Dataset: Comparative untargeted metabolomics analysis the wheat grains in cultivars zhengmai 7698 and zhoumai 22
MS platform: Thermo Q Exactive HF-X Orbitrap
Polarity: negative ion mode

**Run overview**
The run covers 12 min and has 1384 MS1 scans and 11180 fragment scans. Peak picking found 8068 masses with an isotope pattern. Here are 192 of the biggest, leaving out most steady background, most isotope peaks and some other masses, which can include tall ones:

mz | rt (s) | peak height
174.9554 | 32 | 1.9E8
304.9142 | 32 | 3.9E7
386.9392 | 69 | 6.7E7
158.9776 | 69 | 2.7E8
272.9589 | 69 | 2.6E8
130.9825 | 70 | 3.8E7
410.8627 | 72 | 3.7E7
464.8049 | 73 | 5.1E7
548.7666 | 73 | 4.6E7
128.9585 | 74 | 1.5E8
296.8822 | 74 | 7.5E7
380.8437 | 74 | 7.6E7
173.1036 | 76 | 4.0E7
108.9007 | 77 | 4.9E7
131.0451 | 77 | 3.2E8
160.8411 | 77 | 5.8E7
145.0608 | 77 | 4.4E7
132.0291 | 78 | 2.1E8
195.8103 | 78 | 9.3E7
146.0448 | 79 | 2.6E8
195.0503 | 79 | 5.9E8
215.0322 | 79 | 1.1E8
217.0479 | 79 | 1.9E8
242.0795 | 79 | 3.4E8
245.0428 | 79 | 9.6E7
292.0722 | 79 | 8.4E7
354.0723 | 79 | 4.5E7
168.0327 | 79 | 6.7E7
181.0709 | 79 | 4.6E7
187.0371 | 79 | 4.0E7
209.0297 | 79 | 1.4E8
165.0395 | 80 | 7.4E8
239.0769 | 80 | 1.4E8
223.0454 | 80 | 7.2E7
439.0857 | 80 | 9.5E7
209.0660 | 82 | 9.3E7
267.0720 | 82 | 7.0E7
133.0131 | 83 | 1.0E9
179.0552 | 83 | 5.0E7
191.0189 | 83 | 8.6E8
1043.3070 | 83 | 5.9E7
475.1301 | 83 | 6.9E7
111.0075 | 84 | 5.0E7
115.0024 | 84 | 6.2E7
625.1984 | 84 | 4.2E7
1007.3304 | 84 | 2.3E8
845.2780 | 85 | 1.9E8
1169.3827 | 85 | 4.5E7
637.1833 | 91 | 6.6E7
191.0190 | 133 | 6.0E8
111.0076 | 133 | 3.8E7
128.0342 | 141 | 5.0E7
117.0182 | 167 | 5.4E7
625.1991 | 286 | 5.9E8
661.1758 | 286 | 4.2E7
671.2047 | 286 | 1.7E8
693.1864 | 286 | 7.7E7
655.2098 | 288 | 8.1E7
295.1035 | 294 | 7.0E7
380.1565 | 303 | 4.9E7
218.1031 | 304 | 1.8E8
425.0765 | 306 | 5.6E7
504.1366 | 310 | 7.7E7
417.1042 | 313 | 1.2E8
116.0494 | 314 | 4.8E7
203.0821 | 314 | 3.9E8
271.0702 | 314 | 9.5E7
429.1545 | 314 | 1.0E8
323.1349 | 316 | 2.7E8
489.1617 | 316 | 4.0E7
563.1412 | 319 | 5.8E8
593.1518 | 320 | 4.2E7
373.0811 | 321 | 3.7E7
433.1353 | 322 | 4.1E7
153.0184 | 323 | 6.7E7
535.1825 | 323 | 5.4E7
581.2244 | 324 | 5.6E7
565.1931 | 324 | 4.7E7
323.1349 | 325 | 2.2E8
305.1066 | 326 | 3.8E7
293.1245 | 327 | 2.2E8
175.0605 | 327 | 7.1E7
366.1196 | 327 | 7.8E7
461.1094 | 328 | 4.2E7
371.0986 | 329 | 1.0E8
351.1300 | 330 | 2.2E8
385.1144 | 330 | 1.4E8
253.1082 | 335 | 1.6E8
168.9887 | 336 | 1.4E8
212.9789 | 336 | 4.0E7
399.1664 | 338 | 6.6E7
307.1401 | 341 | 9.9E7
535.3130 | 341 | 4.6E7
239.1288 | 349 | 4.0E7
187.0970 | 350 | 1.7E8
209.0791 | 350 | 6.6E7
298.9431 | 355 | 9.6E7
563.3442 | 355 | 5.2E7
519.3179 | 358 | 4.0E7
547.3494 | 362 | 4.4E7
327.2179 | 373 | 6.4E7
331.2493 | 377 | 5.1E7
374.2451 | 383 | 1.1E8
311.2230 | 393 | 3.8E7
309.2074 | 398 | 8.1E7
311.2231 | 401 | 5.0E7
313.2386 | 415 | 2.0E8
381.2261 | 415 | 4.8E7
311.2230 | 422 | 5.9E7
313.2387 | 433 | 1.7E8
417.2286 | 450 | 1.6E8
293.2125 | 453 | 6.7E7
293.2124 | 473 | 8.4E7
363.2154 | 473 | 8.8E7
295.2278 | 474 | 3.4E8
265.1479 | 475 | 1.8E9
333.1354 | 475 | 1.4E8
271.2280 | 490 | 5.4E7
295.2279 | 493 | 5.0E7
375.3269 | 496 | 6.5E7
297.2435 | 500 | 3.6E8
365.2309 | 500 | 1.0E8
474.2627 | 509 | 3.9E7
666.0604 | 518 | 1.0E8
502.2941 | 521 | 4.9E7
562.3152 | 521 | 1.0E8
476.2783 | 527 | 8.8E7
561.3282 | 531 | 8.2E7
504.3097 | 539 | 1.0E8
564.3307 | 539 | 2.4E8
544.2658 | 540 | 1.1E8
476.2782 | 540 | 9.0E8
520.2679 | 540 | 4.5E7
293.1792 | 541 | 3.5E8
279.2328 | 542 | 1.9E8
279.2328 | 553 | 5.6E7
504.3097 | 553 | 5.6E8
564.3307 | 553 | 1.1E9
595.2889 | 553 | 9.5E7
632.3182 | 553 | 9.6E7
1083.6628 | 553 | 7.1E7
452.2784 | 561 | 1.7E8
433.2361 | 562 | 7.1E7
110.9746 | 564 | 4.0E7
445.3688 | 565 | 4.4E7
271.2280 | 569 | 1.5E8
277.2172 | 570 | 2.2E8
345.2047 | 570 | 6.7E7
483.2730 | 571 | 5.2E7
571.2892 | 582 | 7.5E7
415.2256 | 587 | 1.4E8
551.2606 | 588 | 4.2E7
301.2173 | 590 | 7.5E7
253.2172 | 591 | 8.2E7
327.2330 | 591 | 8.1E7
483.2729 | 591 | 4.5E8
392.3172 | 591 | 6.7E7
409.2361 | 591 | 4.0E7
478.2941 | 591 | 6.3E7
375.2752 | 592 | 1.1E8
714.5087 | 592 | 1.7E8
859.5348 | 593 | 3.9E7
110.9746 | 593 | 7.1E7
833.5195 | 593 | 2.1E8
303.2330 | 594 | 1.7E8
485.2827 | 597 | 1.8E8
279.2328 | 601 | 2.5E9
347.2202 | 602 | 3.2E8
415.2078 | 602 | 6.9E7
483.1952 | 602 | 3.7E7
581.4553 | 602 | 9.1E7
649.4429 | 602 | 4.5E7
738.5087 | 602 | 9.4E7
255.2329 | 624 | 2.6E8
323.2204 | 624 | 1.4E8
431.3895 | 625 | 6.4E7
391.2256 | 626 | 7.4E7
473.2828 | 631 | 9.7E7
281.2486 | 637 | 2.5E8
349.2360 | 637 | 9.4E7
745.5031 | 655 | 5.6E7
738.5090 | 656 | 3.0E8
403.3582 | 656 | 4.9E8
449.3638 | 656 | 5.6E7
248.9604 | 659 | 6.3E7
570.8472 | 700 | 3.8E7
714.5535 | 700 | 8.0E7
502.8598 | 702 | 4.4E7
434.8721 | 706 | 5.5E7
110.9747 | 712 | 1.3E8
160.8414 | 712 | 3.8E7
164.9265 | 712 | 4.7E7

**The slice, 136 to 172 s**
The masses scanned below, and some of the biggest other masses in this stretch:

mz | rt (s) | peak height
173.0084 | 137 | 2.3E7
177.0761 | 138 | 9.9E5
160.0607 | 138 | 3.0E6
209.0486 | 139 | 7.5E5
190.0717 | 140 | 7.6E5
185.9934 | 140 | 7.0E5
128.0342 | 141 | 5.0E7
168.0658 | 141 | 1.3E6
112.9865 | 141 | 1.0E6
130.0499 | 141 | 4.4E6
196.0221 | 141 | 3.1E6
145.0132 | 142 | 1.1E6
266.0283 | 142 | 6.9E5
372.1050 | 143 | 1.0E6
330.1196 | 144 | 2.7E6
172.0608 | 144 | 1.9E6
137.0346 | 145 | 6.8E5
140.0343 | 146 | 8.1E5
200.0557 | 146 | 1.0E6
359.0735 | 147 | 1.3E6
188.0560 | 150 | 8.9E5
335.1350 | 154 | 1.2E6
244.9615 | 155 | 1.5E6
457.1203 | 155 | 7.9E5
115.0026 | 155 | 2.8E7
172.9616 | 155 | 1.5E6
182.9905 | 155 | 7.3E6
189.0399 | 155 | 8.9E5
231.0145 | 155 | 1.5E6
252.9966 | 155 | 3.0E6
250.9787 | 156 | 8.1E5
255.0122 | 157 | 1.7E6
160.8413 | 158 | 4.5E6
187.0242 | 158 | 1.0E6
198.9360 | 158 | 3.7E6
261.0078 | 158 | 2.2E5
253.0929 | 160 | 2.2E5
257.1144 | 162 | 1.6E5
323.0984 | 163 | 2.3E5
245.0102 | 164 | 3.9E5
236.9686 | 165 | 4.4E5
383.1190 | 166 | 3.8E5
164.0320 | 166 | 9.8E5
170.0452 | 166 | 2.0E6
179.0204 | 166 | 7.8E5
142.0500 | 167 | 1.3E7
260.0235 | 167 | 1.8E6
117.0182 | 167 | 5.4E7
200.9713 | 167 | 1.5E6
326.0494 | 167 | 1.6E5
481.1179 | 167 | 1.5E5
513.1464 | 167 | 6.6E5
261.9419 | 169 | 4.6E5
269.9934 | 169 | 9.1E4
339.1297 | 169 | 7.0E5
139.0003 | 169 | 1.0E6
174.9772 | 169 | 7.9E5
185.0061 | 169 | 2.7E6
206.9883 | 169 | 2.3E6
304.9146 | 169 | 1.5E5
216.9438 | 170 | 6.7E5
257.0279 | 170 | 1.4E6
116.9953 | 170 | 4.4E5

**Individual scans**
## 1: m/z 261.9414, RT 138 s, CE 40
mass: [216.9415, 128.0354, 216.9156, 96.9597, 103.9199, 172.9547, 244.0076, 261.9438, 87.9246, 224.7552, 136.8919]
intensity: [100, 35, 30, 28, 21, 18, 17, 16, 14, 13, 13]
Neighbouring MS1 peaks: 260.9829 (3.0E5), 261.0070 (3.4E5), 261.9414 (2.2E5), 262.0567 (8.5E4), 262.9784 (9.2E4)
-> Likely inorganic or metal-containing ion.

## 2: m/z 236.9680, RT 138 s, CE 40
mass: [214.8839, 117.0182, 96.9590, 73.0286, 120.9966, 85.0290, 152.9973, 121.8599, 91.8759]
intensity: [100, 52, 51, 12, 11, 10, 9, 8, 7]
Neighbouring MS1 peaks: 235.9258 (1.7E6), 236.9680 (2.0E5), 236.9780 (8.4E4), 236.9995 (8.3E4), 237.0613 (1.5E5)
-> Unknown. The spectrum may be mixed.

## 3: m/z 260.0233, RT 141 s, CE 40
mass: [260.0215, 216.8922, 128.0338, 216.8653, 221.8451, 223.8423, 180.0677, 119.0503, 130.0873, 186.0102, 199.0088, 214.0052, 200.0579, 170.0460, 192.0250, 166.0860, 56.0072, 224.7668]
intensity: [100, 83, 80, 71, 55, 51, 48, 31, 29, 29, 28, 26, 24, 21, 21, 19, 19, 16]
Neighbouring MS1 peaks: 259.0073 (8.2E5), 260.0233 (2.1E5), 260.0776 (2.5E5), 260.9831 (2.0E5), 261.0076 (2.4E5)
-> Best ion formula, uncertain: C9H10NO6S-. This scan alone may not settle the call. Some main peaks are unassigned, so the spectrum may be mixed. The spectrum may be mixed.

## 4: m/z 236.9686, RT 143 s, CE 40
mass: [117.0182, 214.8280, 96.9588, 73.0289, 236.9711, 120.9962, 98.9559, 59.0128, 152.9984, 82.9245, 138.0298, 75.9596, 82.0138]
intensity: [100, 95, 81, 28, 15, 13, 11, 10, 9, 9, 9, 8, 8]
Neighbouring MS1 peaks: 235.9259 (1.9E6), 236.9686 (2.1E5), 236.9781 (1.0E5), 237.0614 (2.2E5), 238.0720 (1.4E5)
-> Not annotated. The spectrum may be mixed.

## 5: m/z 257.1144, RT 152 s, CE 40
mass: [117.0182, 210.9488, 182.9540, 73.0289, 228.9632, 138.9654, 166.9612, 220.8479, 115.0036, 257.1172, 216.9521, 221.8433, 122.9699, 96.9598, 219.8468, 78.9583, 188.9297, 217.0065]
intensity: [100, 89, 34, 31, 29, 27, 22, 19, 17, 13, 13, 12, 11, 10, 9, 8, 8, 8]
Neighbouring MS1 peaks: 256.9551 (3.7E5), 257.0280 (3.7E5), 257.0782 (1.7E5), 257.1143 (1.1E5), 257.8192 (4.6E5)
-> Unassigned. The spectrum may be mixed.

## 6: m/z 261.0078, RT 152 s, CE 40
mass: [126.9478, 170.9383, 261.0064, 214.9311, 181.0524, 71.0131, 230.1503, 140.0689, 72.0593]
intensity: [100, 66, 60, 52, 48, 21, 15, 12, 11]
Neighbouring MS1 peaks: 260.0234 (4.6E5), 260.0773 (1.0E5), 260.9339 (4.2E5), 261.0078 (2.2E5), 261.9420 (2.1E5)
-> Likely inorganic or metal-containing ion. The spectrum may be mixed.

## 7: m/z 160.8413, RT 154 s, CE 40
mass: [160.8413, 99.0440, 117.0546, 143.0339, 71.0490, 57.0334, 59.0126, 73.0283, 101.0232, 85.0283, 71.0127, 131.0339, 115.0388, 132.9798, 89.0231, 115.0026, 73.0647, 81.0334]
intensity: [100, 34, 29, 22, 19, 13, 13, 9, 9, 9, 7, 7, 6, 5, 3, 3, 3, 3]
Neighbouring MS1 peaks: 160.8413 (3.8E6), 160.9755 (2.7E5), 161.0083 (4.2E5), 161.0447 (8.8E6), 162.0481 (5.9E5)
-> No confident match or formula. The spectrum may be mixed.

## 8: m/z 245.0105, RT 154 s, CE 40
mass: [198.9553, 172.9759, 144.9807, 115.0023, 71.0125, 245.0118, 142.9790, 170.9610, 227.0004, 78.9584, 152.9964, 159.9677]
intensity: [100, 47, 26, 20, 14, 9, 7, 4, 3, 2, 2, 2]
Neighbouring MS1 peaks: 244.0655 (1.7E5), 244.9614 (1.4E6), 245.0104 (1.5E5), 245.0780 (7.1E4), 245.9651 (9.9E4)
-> Likely inorganic or metal-containing ion. The spectrum may be mixed.

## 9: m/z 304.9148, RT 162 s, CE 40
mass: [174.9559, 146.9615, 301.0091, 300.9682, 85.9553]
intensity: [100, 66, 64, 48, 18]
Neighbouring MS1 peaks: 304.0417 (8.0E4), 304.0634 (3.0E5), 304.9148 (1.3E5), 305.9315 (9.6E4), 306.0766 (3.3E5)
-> Likely inorganic or metal-containing ion.

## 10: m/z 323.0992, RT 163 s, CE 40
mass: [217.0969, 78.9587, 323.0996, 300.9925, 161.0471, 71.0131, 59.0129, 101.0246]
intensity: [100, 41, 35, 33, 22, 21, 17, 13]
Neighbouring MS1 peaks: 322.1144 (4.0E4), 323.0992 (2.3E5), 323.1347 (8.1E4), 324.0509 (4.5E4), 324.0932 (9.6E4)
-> Best ion formula, uncertain: C12H19O10-. This scan alone may not settle the call. Some main peaks are unassigned, so the spectrum may be mixed.

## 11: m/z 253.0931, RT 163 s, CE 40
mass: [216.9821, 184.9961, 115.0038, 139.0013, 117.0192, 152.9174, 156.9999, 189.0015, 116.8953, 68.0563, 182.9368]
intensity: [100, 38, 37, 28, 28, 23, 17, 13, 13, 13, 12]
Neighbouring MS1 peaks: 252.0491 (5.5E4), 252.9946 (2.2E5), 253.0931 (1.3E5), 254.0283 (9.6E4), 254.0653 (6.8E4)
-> Best ion formula, uncertain: C9H17O8-. Some main peaks are unassigned, so the spectrum may be mixed. The spectrum may be mixed.

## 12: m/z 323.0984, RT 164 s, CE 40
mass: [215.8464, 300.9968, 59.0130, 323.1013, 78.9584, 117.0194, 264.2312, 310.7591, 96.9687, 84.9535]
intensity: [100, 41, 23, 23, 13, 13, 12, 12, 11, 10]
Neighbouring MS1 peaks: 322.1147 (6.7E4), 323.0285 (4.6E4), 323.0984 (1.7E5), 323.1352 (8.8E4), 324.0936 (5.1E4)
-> Best ion formula, uncertain: C12H19O10-. This scan alone may not settle the call. Some main peaks are unassigned, so the spectrum may be mixed.

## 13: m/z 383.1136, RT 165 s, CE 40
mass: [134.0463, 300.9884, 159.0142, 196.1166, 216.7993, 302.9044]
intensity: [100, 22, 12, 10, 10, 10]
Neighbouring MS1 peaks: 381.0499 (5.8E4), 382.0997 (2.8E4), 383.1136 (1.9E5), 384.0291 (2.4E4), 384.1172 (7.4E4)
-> Best ion formula, uncertain: C21H19O7-. Some main peaks are unassigned, so the spectrum may be mixed.

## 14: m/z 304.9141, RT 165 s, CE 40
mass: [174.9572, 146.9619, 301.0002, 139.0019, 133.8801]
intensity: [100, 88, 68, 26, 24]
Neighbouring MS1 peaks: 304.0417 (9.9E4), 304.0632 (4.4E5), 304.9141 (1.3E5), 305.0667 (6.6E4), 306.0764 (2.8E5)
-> Likely inorganic or metal-containing ion. The spectrum may be mixed.

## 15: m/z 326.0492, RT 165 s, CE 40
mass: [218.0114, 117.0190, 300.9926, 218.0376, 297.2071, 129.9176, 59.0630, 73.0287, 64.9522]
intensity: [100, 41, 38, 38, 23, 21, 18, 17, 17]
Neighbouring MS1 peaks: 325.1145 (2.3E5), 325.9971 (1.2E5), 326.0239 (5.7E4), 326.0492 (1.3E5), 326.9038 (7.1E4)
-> No annotation. The spectrum may be mixed.

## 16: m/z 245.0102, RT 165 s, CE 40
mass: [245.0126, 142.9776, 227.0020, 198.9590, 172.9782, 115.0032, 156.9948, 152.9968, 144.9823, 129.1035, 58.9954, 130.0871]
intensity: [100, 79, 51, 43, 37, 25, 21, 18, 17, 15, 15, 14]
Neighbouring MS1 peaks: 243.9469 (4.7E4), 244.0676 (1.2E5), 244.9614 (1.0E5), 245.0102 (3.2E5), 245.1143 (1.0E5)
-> Not annotated.

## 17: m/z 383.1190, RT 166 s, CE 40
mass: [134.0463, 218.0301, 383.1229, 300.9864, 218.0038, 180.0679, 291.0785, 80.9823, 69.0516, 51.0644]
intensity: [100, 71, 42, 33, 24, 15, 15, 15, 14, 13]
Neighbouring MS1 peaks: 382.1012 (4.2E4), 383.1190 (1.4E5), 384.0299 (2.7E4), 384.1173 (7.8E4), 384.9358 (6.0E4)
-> Best ion formula, uncertain: C14H23O12-. This scan alone may not settle the call. Some main peaks are unassigned, so the spectrum may be mixed.

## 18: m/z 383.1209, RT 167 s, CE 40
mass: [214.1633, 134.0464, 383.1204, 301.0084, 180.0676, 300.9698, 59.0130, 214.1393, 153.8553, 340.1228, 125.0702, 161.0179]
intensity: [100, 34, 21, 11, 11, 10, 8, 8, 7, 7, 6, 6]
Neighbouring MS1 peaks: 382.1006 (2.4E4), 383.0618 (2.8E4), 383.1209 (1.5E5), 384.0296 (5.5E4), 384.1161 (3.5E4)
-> Best ion formula, uncertain: C14H23O12-. This scan alone may not settle the call. Some main peaks are unassigned, so the spectrum may be mixed.

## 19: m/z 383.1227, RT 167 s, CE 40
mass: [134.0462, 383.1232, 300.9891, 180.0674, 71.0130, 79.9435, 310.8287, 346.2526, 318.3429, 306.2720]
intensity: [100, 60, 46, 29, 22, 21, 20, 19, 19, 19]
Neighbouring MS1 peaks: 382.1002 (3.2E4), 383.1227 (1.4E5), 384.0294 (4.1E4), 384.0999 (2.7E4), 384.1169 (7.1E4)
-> No confident match or formula.

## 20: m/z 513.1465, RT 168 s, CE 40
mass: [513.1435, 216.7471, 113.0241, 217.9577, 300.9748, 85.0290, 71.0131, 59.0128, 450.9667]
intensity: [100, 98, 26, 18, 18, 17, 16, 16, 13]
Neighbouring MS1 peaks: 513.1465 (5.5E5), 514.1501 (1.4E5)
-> Best ion formula, uncertain: C19H29O16-. This scan alone may not settle the call.

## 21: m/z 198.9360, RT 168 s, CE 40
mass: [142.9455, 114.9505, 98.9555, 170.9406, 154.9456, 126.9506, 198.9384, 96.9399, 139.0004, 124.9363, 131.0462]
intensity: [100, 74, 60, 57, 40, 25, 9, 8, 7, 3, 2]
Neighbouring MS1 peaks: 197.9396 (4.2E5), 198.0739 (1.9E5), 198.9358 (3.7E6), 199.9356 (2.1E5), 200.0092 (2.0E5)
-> Likely inorganic or metal-containing ion.

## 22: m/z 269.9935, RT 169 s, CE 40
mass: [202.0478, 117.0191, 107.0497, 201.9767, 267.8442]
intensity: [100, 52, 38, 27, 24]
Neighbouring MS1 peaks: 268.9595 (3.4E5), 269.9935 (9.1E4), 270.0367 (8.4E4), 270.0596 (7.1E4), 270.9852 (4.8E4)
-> No annotation. The spectrum may be mixed.

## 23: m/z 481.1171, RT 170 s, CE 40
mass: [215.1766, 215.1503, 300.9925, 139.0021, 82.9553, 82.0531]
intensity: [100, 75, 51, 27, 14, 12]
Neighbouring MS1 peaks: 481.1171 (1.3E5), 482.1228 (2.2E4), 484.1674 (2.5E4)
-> Best ion formula, uncertain: C16H26NaO15-. This ion alone may not settle the call. Some main peaks are unassigned, so the spectrum may be mixed.

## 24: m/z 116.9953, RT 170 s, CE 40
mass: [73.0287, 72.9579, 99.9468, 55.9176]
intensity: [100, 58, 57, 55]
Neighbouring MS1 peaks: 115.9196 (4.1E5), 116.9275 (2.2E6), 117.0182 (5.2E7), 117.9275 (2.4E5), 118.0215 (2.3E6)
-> Likely inorganic or metal-containing ion. The spectrum may be mixed.

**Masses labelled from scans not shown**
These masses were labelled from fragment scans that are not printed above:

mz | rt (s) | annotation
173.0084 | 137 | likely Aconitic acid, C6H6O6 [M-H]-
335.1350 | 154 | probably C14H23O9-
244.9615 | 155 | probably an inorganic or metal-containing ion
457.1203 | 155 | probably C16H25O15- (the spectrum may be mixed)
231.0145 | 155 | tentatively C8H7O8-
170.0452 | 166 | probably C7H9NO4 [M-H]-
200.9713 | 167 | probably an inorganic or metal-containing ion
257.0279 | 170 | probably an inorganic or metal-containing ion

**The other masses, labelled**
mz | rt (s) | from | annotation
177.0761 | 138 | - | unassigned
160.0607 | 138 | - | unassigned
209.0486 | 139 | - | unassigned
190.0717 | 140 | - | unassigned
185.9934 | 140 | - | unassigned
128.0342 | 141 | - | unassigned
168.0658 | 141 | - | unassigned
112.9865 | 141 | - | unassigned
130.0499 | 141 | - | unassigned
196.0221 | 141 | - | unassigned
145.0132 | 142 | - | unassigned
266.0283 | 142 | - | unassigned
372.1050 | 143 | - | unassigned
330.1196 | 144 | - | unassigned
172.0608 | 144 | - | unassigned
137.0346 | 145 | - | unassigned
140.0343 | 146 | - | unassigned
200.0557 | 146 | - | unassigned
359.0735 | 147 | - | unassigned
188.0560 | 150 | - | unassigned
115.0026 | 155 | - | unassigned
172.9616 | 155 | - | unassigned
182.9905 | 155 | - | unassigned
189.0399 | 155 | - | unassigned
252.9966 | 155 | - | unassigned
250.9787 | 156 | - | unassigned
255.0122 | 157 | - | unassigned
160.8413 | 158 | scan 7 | unassigned
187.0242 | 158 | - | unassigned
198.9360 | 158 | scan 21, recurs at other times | probably an inorganic or metal-containing ion (perhaps background, or a peak's tail)
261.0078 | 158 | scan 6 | probably an inorganic or metal-containing ion
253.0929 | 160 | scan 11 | tentatively C9H17O8- (the spectrum may be mixed)
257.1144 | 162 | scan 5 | unassigned
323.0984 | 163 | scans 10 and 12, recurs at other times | tentatively C12H19O10- (the spectrum may be mixed) (perhaps background, or a peak's tail)
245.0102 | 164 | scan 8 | probably an inorganic or metal-containing ion
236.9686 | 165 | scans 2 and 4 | unassigned
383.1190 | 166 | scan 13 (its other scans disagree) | tentatively C21H19O7- (the spectrum may be mixed)
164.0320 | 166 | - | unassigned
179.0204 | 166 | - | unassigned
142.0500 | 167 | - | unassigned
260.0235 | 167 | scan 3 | tentatively C9H10NO6S- (the spectrum may be mixed)
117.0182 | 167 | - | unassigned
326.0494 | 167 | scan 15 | unassigned
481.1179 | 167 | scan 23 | tentatively C16H26NaO15- (the spectrum may be mixed)
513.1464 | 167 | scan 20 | tentatively C19H29O16-
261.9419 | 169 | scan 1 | probably an inorganic or metal-containing ion
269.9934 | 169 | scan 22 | unassigned
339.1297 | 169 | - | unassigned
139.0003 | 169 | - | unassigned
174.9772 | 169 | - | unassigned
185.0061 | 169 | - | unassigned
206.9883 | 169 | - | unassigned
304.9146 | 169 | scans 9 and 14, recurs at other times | probably an inorganic or metal-containing ion (perhaps background, or a peak's tail)
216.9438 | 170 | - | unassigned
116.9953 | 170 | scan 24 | probably an inorganic or metal-containing ion